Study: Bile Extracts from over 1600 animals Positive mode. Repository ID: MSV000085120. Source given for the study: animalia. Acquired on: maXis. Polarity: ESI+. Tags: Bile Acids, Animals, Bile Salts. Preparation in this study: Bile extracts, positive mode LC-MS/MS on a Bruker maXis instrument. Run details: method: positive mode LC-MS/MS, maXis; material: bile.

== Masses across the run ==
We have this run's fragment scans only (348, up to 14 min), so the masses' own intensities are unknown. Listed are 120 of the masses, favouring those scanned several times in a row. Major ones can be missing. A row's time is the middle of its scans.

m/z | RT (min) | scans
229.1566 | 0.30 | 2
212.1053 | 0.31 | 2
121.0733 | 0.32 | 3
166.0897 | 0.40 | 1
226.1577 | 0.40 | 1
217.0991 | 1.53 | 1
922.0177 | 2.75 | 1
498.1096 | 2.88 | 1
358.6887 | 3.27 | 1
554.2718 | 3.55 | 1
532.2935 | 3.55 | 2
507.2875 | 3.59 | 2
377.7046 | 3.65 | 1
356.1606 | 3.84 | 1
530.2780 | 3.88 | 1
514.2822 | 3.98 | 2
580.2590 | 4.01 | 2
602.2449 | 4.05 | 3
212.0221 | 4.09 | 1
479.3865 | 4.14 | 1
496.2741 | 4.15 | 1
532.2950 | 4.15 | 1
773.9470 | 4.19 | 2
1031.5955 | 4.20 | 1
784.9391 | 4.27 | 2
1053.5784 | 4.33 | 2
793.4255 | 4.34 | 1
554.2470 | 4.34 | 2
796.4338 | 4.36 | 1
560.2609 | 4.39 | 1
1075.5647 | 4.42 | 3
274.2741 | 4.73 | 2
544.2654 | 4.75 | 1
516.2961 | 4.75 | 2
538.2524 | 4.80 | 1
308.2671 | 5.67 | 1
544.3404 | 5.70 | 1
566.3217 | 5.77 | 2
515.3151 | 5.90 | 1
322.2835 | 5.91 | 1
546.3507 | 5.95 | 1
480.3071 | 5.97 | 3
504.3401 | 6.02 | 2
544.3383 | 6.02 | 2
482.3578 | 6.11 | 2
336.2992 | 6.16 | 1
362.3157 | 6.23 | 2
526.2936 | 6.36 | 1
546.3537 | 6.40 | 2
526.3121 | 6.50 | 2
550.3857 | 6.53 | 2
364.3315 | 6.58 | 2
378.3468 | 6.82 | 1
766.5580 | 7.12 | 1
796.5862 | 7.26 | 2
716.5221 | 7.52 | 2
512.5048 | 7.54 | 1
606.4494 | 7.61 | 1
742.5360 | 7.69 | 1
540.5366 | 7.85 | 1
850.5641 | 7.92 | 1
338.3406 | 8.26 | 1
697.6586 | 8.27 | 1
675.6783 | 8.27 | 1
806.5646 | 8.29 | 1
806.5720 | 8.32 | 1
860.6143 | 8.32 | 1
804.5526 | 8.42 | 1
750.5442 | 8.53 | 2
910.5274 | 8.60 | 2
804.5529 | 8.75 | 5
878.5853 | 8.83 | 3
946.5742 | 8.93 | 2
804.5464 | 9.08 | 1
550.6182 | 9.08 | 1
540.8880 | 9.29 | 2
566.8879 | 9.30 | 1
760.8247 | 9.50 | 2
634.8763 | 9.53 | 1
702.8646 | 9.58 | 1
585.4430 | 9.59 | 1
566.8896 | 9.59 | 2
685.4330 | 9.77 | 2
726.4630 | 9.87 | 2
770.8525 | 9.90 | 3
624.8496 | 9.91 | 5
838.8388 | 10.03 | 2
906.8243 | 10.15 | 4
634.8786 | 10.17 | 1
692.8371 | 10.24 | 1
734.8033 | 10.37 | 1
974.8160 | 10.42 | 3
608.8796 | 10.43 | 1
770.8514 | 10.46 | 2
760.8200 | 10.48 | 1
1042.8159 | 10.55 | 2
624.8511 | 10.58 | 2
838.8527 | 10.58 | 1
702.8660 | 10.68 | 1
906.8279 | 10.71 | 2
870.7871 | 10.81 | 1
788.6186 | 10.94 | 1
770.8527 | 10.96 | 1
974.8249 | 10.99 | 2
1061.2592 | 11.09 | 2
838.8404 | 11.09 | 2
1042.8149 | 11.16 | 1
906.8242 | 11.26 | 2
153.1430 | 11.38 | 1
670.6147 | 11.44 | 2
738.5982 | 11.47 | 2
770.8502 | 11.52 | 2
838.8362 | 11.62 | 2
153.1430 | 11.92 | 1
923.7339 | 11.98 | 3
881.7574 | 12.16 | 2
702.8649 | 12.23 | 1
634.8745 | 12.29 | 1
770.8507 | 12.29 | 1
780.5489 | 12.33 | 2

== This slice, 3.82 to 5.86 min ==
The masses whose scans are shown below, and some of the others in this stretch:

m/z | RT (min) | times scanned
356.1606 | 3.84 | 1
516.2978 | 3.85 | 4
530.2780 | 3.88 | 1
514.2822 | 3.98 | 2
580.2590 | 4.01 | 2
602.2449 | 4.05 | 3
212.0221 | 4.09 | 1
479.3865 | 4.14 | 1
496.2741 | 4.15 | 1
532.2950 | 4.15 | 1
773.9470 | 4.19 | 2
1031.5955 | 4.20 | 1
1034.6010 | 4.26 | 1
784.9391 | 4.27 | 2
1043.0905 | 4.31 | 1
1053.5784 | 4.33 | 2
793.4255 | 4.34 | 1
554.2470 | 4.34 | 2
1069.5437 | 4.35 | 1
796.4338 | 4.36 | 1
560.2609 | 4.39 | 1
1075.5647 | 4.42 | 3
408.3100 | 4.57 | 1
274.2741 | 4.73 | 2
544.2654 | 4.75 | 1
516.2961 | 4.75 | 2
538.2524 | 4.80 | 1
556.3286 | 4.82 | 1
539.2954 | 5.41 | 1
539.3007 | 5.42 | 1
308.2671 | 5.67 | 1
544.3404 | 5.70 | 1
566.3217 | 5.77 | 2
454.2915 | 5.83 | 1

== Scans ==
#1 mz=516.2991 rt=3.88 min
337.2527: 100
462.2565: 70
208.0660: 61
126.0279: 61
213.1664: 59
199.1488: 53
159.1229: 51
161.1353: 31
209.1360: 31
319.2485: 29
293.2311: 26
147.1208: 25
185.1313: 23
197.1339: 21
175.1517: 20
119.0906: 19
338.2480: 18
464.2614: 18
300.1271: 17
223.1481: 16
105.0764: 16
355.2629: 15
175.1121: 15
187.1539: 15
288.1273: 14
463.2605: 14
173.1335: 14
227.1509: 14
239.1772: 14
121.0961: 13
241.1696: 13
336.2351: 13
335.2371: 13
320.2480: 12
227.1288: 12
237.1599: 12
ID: Neutral losses: C6H12O6 to 336.2351. Fragments: 319.2485 C17H35O5+, 213.1664 C13H25S+, 199.1488 C15H19+, 161.1353 C9H21S+. Tentatively Taurocholic acid, CC(CCC(=O)NCCS(=O)(=O)O)C1CCC2C3C(O)CC4CC(O)CCC4(C)C3CC(O)C12C or a related isomer (C26H45NO7S, [M+H]+). Estimated probability 0.63. Likely class: Steroids and steroid derivatives.

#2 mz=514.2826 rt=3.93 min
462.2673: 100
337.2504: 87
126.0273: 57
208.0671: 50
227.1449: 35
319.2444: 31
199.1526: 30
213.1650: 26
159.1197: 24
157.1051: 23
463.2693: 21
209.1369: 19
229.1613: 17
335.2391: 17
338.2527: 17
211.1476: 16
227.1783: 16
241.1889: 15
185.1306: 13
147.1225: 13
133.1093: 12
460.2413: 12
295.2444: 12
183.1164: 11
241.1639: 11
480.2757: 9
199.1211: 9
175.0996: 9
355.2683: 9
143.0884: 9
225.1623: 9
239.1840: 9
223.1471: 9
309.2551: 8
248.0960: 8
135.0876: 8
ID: Ion formula C26H44NO7S+; adduct and structure open. This scan alone may not settle the call. Estimated probability 0.98.
Structure candidates for C26H43NO7S [M+H]+, most likely first: 0.24 CC(CCC(=O)NCCS(=O)(=O)O)C1CCC2C3C(=CC(O)C12C)C1(C)CCC(O)CC1CC3O; 0.05 CC(CCC(=O)NCCS(=O)(=O)O)C1CCC23C4C(CC(O)C12C)C1(C)CCC(O)CC1CC43O; 0.71 not listed

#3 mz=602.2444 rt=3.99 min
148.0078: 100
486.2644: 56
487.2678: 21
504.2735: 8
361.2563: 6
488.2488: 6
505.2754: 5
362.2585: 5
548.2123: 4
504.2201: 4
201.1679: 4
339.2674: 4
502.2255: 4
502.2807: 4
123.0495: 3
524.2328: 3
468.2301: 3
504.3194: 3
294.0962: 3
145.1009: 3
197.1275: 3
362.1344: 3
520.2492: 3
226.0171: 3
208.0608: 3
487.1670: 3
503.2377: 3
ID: Peaks explained: 505.2754 C26H42NaO8+, 504.2735 C26H43NNaO5S+. Ion formula C26H45NNaO9S2+; adduct and structure open. Much of the strong signal is not assigned to this ion.

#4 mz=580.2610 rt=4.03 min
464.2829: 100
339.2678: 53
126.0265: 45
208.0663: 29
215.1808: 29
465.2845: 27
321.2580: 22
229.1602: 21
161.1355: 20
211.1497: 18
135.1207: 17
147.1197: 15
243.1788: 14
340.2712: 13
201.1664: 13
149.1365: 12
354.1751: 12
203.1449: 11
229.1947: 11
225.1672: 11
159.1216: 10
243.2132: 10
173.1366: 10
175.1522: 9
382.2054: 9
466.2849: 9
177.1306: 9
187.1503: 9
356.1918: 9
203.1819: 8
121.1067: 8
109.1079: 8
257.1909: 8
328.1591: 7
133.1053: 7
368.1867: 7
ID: Fragments: 243.1788 C14H27OS+, 201.1664 C12H25S+, 161.1355 C9H21S+, 147.1197 C8H19S+. Level 2: C26H45NO9S2 | [M+H]+ | CC(CCC(=O)NCCS(=O)(=O)O)C1CCC2C3CCC4CC(OS(=O)(=O)O)CCC4(C)C3CC(O)C12C

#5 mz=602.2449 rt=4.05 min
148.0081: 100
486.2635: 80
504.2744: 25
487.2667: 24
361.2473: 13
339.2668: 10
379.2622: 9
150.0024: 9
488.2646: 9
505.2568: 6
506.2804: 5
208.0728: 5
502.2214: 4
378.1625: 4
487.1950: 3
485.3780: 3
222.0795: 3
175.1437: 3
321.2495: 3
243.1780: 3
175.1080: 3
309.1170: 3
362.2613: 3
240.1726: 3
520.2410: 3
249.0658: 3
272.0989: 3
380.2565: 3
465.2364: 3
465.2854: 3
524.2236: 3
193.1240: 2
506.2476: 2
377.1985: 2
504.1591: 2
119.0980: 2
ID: Elutes with scan 4, and the two masses fit one molecule, C26H45NO9S2, as [M+H]+ there and [M+Na]+ here. The ion is then C26H45NNaO9S2+.

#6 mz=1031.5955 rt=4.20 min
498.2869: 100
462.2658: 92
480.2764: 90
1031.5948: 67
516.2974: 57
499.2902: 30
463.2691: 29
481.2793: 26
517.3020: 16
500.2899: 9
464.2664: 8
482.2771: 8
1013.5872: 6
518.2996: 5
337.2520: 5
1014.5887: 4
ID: Ion formula C52H91N2O14S2+; adduct and structure open. Estimated probability 1.00. Likely class: Steroids and steroid derivatives.

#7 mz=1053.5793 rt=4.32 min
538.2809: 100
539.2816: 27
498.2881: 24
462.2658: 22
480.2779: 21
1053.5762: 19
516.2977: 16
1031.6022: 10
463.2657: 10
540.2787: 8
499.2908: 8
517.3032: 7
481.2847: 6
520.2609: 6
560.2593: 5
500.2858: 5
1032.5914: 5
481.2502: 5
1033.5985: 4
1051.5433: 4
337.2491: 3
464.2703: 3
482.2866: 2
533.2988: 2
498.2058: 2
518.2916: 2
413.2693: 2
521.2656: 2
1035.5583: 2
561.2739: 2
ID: Ion formula C52H90N2NaO14S2+; adduct and structure open. Much of the strong signal is not assigned to this ion.

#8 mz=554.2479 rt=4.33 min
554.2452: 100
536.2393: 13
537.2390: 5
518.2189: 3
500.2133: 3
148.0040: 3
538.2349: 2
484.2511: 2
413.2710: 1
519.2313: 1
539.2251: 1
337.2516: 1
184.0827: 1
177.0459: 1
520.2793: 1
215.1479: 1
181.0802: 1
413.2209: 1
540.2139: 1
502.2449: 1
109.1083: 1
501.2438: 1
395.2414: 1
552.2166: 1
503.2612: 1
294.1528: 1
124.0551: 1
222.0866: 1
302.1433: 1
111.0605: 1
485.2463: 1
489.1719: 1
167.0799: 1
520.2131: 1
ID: Neutral losses: H2O to 536.2393, 3 H2O to 500.2133. Tentative composition C29H36N3O8+. This scan alone may not settle the call. Estimated probability 0.75.

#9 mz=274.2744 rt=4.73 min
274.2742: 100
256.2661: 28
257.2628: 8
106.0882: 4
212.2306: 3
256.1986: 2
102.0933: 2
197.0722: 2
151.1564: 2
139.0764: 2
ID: Ion formula C16H36NO2+; adduct and structure open. This scan alone may not settle the call.

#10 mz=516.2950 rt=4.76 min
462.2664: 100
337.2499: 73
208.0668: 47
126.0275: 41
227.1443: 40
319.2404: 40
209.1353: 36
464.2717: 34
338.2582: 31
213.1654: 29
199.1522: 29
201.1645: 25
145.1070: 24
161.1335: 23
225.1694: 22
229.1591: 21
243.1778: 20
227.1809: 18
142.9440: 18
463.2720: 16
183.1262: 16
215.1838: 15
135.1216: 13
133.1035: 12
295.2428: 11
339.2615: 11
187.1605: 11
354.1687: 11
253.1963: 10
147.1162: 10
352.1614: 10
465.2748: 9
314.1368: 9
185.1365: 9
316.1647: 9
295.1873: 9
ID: Peaks explained: 462.2664 C26H40NO4S+, 337.2499 C24H33O+. [M+H]+ of C26H45NO7S: Taurocholic acid, CC(CCC(=O)NCCS(=O)(=O)O)C1CCC2C3C(O)CC4CC(O)CCC4(C)C3CC(O)C12C, or an isomer much like it. Estimated probability 0.93. Likely class: Steroids and steroid derivatives.
Structure candidates for C26H45NO7S [M+H]+, most likely first: 0.48 Taurocholic acid, CC(CCC(=O)NCCS(=O)(=O)O)C1CCC2C3C(O)CC4CC(O)CCC4(C)C3CC(O)C12C; 0.08 CC(CCC(=O)NCCS(=O)(=O)O)C1CCC2C3(O)CCC4CC(O)CCC4(C)C3CC(O)C12C; 0.08 CC(CCC(=O)NCCS(=O)(=O)O)C1CCC2(O)C3C(O)CC4CC(O)CCC4(C)C3CCC12C; 0.36 not listed

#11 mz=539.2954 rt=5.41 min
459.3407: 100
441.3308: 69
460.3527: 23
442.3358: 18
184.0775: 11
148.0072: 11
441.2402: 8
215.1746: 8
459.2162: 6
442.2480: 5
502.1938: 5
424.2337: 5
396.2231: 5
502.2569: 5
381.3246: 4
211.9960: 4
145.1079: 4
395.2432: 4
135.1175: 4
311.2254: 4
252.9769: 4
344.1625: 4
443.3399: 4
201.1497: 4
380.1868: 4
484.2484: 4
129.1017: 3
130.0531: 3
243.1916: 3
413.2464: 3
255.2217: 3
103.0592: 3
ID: Assigned ions: 459.3407 C27H48NaO4+, 441.3308 C27H46NaO3+. Ion C27H48NaO7S+, likely [M+Na]+ of C27H48O7S; structure open. Estimated probability 0.92. Likely class: Steroids and steroid derivatives.

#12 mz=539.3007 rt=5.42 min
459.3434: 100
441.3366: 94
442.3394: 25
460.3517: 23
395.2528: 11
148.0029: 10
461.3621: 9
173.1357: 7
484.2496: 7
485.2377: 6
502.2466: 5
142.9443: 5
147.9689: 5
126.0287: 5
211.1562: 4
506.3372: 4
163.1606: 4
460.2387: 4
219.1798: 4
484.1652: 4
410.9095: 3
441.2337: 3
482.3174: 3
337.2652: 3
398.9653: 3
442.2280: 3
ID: Neutral losses: SO3 to 459.3434. Assigned ions: 459.3434 C27H48NaO4+, 441.3366 C27H46NaO3+. Ion C27H48NaO7S+, likely [M+Na]+ of C27H48O7S; structure open. Estimated probability 0.83. Likely class: Steroids and steroid derivatives.

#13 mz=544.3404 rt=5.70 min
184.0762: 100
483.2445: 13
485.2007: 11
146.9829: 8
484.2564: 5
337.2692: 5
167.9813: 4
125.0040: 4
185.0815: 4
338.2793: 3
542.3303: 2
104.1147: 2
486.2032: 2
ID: Assigned ions: 184.0762 C12H10NO+, 146.9829 C4H4O4P+. A weak lead: LPC 20:4, C28H50NO7P, [M+H]+. Estimated probability 0.69.

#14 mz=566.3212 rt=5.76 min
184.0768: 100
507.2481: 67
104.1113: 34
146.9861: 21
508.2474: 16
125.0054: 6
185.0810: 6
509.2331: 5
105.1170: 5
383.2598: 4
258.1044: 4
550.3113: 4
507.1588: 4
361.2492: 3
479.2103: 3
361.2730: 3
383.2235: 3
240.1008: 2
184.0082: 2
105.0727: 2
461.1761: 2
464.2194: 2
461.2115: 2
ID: Appears at about the same time as scan 13, and the two masses fit one molecule, C28H50NO7P, as [M+H]+ there and [M+Na]+ here. So this ion is probably C28H50NNaO7P+.

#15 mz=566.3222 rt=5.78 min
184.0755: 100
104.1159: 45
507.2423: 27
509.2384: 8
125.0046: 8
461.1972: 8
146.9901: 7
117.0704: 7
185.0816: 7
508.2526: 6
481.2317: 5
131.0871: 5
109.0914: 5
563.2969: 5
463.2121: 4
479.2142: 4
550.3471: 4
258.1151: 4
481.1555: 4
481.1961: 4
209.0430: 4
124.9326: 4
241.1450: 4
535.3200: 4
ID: Appears at about the same time as scan 13, and the two masses fit one molecule, C28H50NO7P, as [M+H]+ there and [M+Na]+ here. That would make the ion C28H50NNaO7P+.

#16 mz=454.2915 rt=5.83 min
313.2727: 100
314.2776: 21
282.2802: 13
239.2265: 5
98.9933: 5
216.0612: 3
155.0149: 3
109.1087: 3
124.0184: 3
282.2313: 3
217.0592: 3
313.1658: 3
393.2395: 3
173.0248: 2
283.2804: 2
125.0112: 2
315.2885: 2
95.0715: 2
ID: Assigned ions: 313.2727 C19H37O3+, 282.2802 C18H36NO+. LPE 16:0, C21H44NO7P, [M+H]+; lysophosphatidylethanolamine by its class-specific fragments.

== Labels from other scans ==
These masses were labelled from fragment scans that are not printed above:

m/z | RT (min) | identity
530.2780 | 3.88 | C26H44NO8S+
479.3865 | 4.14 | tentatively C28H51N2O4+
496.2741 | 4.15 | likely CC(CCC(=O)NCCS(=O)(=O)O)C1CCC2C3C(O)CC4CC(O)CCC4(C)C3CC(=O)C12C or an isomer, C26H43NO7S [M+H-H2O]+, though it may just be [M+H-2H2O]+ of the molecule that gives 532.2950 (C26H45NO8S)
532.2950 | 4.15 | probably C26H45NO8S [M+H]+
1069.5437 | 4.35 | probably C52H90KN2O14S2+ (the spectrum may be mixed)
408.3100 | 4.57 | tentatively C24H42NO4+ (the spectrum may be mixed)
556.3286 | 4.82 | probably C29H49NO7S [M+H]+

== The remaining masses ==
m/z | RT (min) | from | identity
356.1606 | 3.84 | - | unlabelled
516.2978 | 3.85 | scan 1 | tentatively Taurocholic acid or an isomer, C26H45NO7S [M+H]+
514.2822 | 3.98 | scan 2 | probably C26H44NO7S+
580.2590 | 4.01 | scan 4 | putatively CC(CCC(=O)NCCS(=O)(=O)O)C1CCC2C3CCC4CC(OS(=O)(=O)O)CCC4(C)C3CC(O)C12C, C26H45NO9S2 [M+H]+
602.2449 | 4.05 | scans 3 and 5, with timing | probably [M+Na]+ of the molecule that gives 580.2590 (C26H45NO9S2)
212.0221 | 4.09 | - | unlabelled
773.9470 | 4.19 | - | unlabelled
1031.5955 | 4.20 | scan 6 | C52H91N2O14S2+
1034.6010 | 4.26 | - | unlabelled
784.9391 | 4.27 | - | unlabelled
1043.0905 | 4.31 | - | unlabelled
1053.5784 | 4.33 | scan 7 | probably C52H90N2NaO14S2+ (the spectrum may be mixed)
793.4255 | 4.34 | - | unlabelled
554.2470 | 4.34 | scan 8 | tentatively C29H36N3O8+
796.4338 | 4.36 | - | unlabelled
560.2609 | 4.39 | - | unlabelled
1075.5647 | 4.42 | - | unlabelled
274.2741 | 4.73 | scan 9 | probably C16H36NO2+
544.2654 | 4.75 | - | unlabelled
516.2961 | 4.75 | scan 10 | Taurocholic acid or an isomer, C26H45NO7S [M+H]+
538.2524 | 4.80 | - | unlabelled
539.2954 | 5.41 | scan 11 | probably C27H48O7S [M+Na]+
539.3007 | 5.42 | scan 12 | probably C27H48O7S [M+Na]+
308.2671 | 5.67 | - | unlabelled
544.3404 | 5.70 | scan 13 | tentatively LPC 20:4, C28H50NO7P [M+H]+
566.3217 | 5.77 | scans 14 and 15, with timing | probably [M+Na]+ of the molecule that gives 544.3404 (tentatively LPC 20:4)
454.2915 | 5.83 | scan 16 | LPE 16:0, C21H44NO7P [M+H]+

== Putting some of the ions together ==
- At 4.01 min, 2 masses probably come from one molecule, putatively CC(CCC(=O)NCCS(=O)(=O)O)C1CCC2C3CCC4CC(OS(=O)(=O)O)CCC4(C)C3CC(O)C12C (C26H45NO9S2): 580.2590 [M+H]+ and 602.2449 [M+Na]+.
- At 5.70 min, 2 masses probably come from one molecule, tentatively LPC 20:4 (C28H50NO7P): 544.3404 [M+H]+ and 566.3217 [M+Na]+.